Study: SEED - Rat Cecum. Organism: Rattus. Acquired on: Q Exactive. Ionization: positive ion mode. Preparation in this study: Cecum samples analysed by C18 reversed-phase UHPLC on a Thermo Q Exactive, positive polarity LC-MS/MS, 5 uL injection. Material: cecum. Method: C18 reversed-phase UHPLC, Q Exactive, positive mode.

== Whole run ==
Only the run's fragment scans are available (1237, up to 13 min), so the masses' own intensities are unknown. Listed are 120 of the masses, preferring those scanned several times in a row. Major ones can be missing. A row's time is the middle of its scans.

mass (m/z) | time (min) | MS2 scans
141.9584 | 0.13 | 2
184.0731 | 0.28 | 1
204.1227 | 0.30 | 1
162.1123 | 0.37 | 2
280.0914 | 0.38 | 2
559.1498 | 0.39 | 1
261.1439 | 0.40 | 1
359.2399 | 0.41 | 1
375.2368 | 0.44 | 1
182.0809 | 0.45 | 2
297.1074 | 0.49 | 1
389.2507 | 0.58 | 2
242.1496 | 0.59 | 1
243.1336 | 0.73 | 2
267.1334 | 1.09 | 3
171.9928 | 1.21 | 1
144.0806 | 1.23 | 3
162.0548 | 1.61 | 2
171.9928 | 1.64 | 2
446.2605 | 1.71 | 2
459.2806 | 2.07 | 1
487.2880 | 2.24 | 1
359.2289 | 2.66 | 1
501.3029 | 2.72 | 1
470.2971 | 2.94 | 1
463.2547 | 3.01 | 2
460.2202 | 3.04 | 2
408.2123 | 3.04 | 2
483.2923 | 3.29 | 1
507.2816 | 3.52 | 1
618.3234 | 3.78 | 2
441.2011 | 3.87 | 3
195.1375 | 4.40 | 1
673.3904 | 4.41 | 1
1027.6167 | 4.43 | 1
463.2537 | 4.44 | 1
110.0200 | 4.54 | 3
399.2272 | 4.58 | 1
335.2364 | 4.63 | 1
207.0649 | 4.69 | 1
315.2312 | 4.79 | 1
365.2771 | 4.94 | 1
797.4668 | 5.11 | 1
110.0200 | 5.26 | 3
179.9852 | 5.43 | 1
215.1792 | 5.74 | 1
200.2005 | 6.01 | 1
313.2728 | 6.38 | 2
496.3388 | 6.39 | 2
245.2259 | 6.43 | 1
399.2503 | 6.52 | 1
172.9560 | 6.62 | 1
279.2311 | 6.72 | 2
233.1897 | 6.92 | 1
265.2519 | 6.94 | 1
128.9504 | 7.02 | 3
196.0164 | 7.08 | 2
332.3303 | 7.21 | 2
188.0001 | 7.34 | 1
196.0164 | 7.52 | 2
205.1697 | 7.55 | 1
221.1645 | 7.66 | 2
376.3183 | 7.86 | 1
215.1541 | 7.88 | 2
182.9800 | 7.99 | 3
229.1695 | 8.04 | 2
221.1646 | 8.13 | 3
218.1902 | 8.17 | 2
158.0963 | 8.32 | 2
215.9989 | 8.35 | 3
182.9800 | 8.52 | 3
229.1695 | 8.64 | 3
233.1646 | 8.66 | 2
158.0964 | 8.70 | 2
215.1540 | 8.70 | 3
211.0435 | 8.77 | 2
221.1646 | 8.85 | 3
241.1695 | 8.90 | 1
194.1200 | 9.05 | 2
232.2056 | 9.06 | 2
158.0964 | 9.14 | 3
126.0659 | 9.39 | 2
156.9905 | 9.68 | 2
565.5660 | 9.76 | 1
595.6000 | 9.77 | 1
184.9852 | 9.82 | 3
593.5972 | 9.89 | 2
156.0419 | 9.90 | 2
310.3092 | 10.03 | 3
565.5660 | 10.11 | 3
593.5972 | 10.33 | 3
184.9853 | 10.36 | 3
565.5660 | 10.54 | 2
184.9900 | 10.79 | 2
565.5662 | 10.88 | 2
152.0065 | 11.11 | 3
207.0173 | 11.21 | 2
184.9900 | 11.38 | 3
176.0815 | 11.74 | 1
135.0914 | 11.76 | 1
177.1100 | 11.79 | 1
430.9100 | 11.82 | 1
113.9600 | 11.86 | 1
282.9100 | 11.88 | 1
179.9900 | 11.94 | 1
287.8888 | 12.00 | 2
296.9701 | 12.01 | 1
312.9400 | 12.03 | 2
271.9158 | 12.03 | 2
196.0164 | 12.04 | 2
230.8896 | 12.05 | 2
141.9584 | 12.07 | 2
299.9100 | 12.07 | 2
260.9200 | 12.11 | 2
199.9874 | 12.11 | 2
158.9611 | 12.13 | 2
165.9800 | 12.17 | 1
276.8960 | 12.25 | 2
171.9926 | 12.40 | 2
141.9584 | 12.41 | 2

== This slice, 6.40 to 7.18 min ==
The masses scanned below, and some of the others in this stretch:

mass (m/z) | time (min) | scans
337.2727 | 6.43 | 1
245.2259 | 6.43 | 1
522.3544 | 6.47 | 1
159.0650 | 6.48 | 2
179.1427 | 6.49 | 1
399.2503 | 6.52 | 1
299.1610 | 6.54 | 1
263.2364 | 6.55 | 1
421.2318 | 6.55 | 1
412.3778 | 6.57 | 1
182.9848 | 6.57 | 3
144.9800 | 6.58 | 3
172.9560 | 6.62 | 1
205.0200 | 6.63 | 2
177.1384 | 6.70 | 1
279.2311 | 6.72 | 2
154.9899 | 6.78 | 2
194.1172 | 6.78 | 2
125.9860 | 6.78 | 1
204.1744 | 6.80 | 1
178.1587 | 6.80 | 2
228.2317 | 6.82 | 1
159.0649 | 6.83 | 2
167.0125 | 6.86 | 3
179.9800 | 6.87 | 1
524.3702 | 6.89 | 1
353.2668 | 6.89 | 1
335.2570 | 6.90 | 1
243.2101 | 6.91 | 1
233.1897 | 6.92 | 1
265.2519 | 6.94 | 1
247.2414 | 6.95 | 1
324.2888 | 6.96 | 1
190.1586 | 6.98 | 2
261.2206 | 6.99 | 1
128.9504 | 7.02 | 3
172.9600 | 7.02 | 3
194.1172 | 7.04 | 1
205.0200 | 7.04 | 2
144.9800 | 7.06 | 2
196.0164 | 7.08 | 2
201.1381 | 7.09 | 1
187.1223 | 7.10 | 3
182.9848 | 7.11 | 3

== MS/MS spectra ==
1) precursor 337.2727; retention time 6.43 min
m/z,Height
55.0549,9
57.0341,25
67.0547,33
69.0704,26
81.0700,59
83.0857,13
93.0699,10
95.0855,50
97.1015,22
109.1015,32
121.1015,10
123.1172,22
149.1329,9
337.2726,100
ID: The ion is C21H37O3+. Estimated probability 1.00.
Annotated peaks:
55.0549 C4H7+
57.0341 C3H5O+
67.0547 C5H7+
69.0704 C5H9+
81.0700 C6H9+
83.0857 C6H11+
93.0699 C7H9+
95.0855 C7H11+
97.1015 C7H13+
109.1015 C8H13+
121.1015 C9H13+
123.1172 C9H15+
149.1329 C11H17+
337.2726 C21H37O3+ (precursor)

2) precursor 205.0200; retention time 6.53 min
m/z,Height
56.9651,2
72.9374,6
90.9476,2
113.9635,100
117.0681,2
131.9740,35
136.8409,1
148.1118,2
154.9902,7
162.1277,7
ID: Likely inorganic or metal-containing ion. Estimated probability 0.80.

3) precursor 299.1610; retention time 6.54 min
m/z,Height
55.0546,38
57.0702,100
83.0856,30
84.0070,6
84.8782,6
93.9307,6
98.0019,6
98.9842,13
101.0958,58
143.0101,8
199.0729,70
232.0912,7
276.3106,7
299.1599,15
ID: [M+H]+ of Bis(2-butoxyethyl) hydrogen phosphate (C12H27O6P); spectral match. CCCCOCCOP(=O)(O)OCCOCCCC.
Annotated peaks:
55.0546 C4H7+
57.0702 C4H9+
83.0856 C6H11+
98.9842 H4O4P+
101.0958 C6H13O+
143.0101 C2H8O5P+
199.0729 C6H16O5P+
299.1599 C12H28O6P+ (precursor)

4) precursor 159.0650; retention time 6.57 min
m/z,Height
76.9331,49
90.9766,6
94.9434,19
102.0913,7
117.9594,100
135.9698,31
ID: Likely inorganic or metal-containing ion. Estimated probability 0.80.

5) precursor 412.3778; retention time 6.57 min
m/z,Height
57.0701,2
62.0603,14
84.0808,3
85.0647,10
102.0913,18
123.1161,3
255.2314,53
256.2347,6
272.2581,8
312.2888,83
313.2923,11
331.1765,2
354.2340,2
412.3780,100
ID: Ion C25H50NO3+, likely [M+H]+ of C25H49NO3; structure open. Estimated probability 0.88.
Annotated peaks:
62.0603 C2H8NO+
84.0808 C5H10N+
85.0647 C5H9O+
102.0913 C5H12NO+
255.2314 C16H31O2+
272.2581 C16H34NO2+
312.2888 C19H38NO2+
412.3780 C25H50NO3+ (precursor)
Ranked candidates for C25H49NO3 [M+H]+:
CCCCCCCCCCCCCC(=O)OCCN1C(C)(C)CC(O)CC1(C)C (in silico) (0.18)
something else (0.82)

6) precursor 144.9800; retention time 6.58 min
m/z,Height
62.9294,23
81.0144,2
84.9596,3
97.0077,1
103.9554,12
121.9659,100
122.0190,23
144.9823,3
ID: Likely inorganic or metal-containing ion. Estimated probability 0.80.

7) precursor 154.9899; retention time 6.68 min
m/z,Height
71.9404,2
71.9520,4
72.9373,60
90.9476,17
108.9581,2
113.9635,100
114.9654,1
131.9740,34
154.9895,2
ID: Likely inorganic or metal-containing ion. Estimated probability 0.80.

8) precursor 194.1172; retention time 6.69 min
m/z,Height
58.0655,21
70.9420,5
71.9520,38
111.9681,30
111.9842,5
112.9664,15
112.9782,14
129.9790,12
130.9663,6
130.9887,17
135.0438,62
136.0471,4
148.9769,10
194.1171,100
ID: Ion C11H16NO2+, likely [M]+ of C11H16NO2; structure open.

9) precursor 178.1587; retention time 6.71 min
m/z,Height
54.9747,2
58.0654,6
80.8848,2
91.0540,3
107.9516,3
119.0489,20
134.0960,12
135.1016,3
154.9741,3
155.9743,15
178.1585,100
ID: Tentative composition C12H20N+.

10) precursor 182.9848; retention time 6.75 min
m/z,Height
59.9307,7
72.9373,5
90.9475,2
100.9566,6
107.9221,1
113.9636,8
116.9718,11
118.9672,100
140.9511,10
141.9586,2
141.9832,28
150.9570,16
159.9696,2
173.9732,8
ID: Likely inorganic or metal-containing ion. Estimated probability 0.80.

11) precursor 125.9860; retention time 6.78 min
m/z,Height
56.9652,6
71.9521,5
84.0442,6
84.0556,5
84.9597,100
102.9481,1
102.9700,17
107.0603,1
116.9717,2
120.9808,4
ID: Likely calcium adduct ion: CaC3H4NO2+. Estimated probability 0.65.

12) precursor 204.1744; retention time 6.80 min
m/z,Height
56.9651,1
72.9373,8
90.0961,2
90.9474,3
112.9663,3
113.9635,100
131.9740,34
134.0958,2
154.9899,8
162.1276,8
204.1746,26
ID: The ion is C14H22N+. This ion alone may not settle the call. Much of the strong signal is not assigned to this ion.

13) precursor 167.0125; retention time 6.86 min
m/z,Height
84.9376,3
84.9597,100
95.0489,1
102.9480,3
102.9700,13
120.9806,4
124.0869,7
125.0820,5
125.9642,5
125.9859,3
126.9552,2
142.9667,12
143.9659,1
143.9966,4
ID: Likely inorganic or metal-containing ion. Estimated probability 0.80.

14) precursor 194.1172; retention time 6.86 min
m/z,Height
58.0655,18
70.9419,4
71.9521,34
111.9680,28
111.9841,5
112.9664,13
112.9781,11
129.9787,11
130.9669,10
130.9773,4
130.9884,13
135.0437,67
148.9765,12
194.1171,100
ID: Ion C11H16NO2+, likely [M]+ of C11H16NO2; structure open.

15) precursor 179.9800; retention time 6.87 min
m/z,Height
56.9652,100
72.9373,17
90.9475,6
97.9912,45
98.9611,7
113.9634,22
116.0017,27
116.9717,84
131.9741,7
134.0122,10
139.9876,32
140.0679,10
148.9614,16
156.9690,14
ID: Likely inorganic or metal-containing ion. Estimated probability 0.80.

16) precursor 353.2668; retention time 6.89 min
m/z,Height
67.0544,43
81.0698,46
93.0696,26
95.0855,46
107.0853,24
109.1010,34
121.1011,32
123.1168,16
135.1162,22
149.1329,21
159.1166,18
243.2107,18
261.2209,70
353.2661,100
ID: [M+H]+ of MG 18:3, C21H36O4. Estimated probability 0.93.
Annotated peaks:
67.0544 C5H7+
81.0698 C6H9+
93.0696 C7H9+
95.0855 C7H11+
107.0853 C8H11+
109.1010 C8H13+
121.1011 C9H13+
123.1168 C9H15+
135.1162 C10H15+
149.1329 C11H17+
159.1166 C12H15+
243.2107 C18H27+
261.2209 C18H29O+ (C3H8O3 lost)
353.2661 C21H37O4+ (precursor)

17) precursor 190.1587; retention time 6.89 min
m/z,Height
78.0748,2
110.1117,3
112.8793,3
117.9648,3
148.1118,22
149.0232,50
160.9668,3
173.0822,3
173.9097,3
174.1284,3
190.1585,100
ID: Tentative composition C13H20N+. This scan alone may not settle the call.

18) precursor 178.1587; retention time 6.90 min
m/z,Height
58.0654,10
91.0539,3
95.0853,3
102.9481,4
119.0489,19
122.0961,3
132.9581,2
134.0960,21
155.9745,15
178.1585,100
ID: Tentative composition C12H20N+.

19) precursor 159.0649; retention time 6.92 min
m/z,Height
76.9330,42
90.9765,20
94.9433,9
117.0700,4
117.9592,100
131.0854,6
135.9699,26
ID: Likely inorganic or metal-containing ion. Estimated probability 0.80.

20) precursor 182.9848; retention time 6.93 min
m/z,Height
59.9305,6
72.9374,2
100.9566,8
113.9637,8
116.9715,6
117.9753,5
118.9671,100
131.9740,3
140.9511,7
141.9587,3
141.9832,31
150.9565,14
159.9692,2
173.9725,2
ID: Likely inorganic or metal-containing ion. Estimated probability 0.80.

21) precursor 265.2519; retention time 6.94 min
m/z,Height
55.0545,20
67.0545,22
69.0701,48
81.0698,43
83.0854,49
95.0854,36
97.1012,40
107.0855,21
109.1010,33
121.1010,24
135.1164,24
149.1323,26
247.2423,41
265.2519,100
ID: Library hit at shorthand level: FA 18:1 | C18H34O2 | [M+H-H2O]+.
Annotated peaks:
55.0545 C4H7+
67.0545 C5H7+
69.0701 C5H9+
81.0698 C6H9+
83.0854 C6H11+
95.0854 C7H11+
97.1012 C7H13+
107.0855 C8H11+
109.1010 C8H13+
121.1010 C9H13+
135.1164 C10H15+
149.1323 C11H17+
247.2423 C18H31+ (H2O lost)
265.2519 C18H33O+ (precursor)

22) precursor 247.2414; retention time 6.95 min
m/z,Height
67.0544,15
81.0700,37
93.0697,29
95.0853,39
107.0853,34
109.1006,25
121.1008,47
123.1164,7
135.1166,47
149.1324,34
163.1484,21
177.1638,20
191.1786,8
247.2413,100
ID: Comes out with scan 21, and the two masses fit one molecule, C18H34O2, as [M+H-H2O]+ there and [M+H-2H2O]+ here. So this ion is probably C18H31+.
Annotated peaks:
67.0544 C5H7+
81.0700 C6H9+
93.0697 C7H9+
95.0853 C7H11+
107.0853 C8H11+
109.1006 C8H13+
121.1008 C9H13+
123.1164 C9H15+
135.1166 C10H15+
149.1324 C11H17+ (C7H14 lost)
163.1484 C12H19+ (C6H12 lost)
177.1638 C13H21+ (C5H10 lost)
191.1786 C14H23+ (C4H8 lost)
247.2413 C18H31+ (precursor)

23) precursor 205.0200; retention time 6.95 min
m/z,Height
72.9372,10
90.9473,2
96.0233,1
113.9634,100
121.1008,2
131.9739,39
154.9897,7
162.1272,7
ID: Likely inorganic or metal-containing ion. Estimated probability 0.80.

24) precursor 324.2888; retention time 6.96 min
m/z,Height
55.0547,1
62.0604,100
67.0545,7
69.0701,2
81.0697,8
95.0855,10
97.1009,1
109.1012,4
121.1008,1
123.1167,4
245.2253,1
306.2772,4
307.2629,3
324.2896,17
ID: [M+H]+ of NAE 18:2, C20H37NO2. Estimated probability 0.99.
Annotated peaks:
62.0604 C2H8NO+
67.0545 C5H7+
81.0697 C6H9+
95.0855 C7H11+
324.2896 C20H38NO2+ (precursor)

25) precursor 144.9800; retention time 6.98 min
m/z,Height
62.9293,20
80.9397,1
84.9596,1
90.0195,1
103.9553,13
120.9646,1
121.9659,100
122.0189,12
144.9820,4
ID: Likely inorganic or metal-containing ion. Estimated probability 0.80.

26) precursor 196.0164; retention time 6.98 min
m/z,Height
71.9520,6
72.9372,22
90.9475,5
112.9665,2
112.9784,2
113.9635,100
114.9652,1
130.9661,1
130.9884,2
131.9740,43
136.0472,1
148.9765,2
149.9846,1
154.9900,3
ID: Likely inorganic or metal-containing ion. Estimated probability 0.80.

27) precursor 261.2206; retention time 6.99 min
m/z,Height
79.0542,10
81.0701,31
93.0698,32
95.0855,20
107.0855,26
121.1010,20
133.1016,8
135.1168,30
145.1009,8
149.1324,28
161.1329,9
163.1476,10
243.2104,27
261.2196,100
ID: The ion is C18H29O+. Estimated probability 1.00.
Annotated peaks:
79.0542 C6H7+
81.0701 C6H9+
93.0698 C7H9+
95.0855 C7H11+
107.0855 C8H11+
121.1010 C9H13+
133.1016 C10H13+
135.1168 C10H15+
145.1009 C11H13+
149.1324 C11H17+
161.1329 C12H17+
163.1476 C12H19+ (C6H10O lost)
243.2104 C18H27+ (H2O lost)
261.2196 C18H29O+ (precursor)

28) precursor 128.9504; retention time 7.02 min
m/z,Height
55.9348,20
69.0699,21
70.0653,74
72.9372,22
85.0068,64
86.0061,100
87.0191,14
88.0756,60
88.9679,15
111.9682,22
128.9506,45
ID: Likely iron adduct ion: FeC2H3NO2+. This scan alone may not settle the call. Estimated probability 0.95.

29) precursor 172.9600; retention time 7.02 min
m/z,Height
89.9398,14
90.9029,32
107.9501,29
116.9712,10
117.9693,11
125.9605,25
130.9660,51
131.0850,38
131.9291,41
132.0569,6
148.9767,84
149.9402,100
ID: Likely inorganic or metal-containing ion. Estimated probability 0.80.

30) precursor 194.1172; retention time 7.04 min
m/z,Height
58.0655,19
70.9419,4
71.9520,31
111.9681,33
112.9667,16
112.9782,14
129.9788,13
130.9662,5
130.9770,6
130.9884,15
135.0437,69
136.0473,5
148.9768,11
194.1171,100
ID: Ion C11H16NO2+, likely [M]+ of C11H16NO2; structure open.

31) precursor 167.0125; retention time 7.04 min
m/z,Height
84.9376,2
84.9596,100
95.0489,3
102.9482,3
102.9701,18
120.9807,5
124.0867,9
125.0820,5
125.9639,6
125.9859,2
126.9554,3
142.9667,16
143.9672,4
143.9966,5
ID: Likely inorganic or metal-containing ion. Estimated probability 0.80.

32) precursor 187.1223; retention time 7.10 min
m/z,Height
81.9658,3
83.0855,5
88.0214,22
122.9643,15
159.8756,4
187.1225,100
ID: The ion is C12H15N2+. This scan alone may not settle the call.

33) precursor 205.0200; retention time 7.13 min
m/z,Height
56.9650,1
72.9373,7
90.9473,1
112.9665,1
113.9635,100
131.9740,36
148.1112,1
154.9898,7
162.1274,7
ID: Likely inorganic or metal-containing ion. Estimated probability 0.80.

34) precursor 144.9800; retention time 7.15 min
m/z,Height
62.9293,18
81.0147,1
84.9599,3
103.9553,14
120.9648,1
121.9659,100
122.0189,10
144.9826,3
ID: Likely inorganic or metal-containing ion. Estimated probability 0.80.

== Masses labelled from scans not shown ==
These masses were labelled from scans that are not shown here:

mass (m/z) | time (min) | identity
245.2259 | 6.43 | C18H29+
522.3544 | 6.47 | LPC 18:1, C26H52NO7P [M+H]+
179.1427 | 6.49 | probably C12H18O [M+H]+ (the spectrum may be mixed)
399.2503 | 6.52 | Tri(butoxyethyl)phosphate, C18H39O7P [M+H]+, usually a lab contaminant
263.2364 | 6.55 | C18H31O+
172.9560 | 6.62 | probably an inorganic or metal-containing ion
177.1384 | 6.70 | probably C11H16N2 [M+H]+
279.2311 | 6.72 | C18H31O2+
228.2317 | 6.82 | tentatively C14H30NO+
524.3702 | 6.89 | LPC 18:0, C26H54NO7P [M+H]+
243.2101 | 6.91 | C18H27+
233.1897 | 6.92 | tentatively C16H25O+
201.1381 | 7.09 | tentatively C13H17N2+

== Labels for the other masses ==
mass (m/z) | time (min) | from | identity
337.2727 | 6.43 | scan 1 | C21H37O3+
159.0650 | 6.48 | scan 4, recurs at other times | probably an inorganic or metal-containing ion (perhaps background, or a peak's tail)
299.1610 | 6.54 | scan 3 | putatively Bis(2-butoxyethyl) hydrogen phosphate, C12H27O6P [M+H]+, usually a lab contaminant
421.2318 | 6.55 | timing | probably [M+Na]+ of the molecule that gives 399.2503 (Tri(butoxyethyl)phosphate), usually a lab contaminant
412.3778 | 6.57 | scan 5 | probably C25H49NO3 [M+H]+
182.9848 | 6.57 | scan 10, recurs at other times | probably an inorganic or metal-containing ion (perhaps background, or a peak's tail)
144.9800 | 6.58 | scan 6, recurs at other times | probably an inorganic or metal-containing ion (perhaps background, or a peak's tail)
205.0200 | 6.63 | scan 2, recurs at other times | probably an inorganic or metal-containing ion (perhaps background, or a peak's tail)
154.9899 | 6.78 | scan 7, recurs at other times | probably an inorganic or metal-containing ion (perhaps background, or a peak's tail)
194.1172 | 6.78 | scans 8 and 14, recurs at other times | probably C11H16NO2 [M]+ (perhaps background, or a peak's tail)
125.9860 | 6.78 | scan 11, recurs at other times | probably a calcium adduct ion (perhaps background, or a peak's tail)
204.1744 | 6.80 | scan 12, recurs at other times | probably C14H22N+ (the spectrum may be mixed) (perhaps background, or a peak's tail)
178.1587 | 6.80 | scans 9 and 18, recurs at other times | tentatively C12H20N+ (perhaps background, or a peak's tail)
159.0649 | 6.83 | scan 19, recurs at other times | probably an inorganic or metal-containing ion (perhaps background, or a peak's tail)
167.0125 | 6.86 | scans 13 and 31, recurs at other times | probably an inorganic or metal-containing ion (perhaps background, or a peak's tail)
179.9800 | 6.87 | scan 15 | probably an inorganic or metal-containing ion
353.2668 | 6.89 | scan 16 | MG 18:3, C21H36O4 [M+H]+
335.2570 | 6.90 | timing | probably [M+H-H2O]+ of the molecule that gives 353.2668 (MG 18:3)
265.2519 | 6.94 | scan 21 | putatively FA 18:1, C18H34O2 [M+H-H2O]+
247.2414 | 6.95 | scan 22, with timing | probably [M+H-2H2O]+ of the molecule that gives 265.2519 (putatively FA 18:1)
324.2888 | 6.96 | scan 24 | NAE 18:2, C20H37NO2 [M+H]+
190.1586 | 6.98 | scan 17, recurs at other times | tentatively C13H20N+ (perhaps background, or a peak's tail)
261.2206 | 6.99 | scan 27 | C18H29O+
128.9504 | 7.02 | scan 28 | probably an iron adduct ion
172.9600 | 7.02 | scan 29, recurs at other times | probably an inorganic or metal-containing ion (perhaps background, or a peak's tail)
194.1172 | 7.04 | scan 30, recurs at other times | probably C11H16NO2 [M]+ (perhaps background, or a peak's tail)
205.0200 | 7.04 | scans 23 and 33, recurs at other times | probably an inorganic or metal-containing ion (perhaps background, or a peak's tail)
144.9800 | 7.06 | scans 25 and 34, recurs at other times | probably an inorganic or metal-containing ion (perhaps background, or a peak's tail)
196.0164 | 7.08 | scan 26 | probably an inorganic or metal-containing ion
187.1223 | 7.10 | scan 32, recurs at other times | probably C12H15N2+ (perhaps background, or a peak's tail)
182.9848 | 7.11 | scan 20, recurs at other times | probably an inorganic or metal-containing ion (perhaps background, or a peak's tail)

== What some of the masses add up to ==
- At 6.52 min, 2 masses probably come from one molecule, Tri(butoxyethyl)phosphate (C18H39O7P), usually a lab contaminant: 399.2503 [M+H]+ and 421.2318 [M+Na]+.
- At 6.89 min, 2 masses probably come from one molecule, MG 18:3 (C21H36O4): 353.2668 [M+H]+ and 335.2570 [M+H-H2O]+.
- At 6.94 min, 2 masses probably come from one molecule, putatively FA 18:1 (C18H34O2): 265.2519 [M+H-H2O]+ and 247.2414 [M+H-2H2O]+.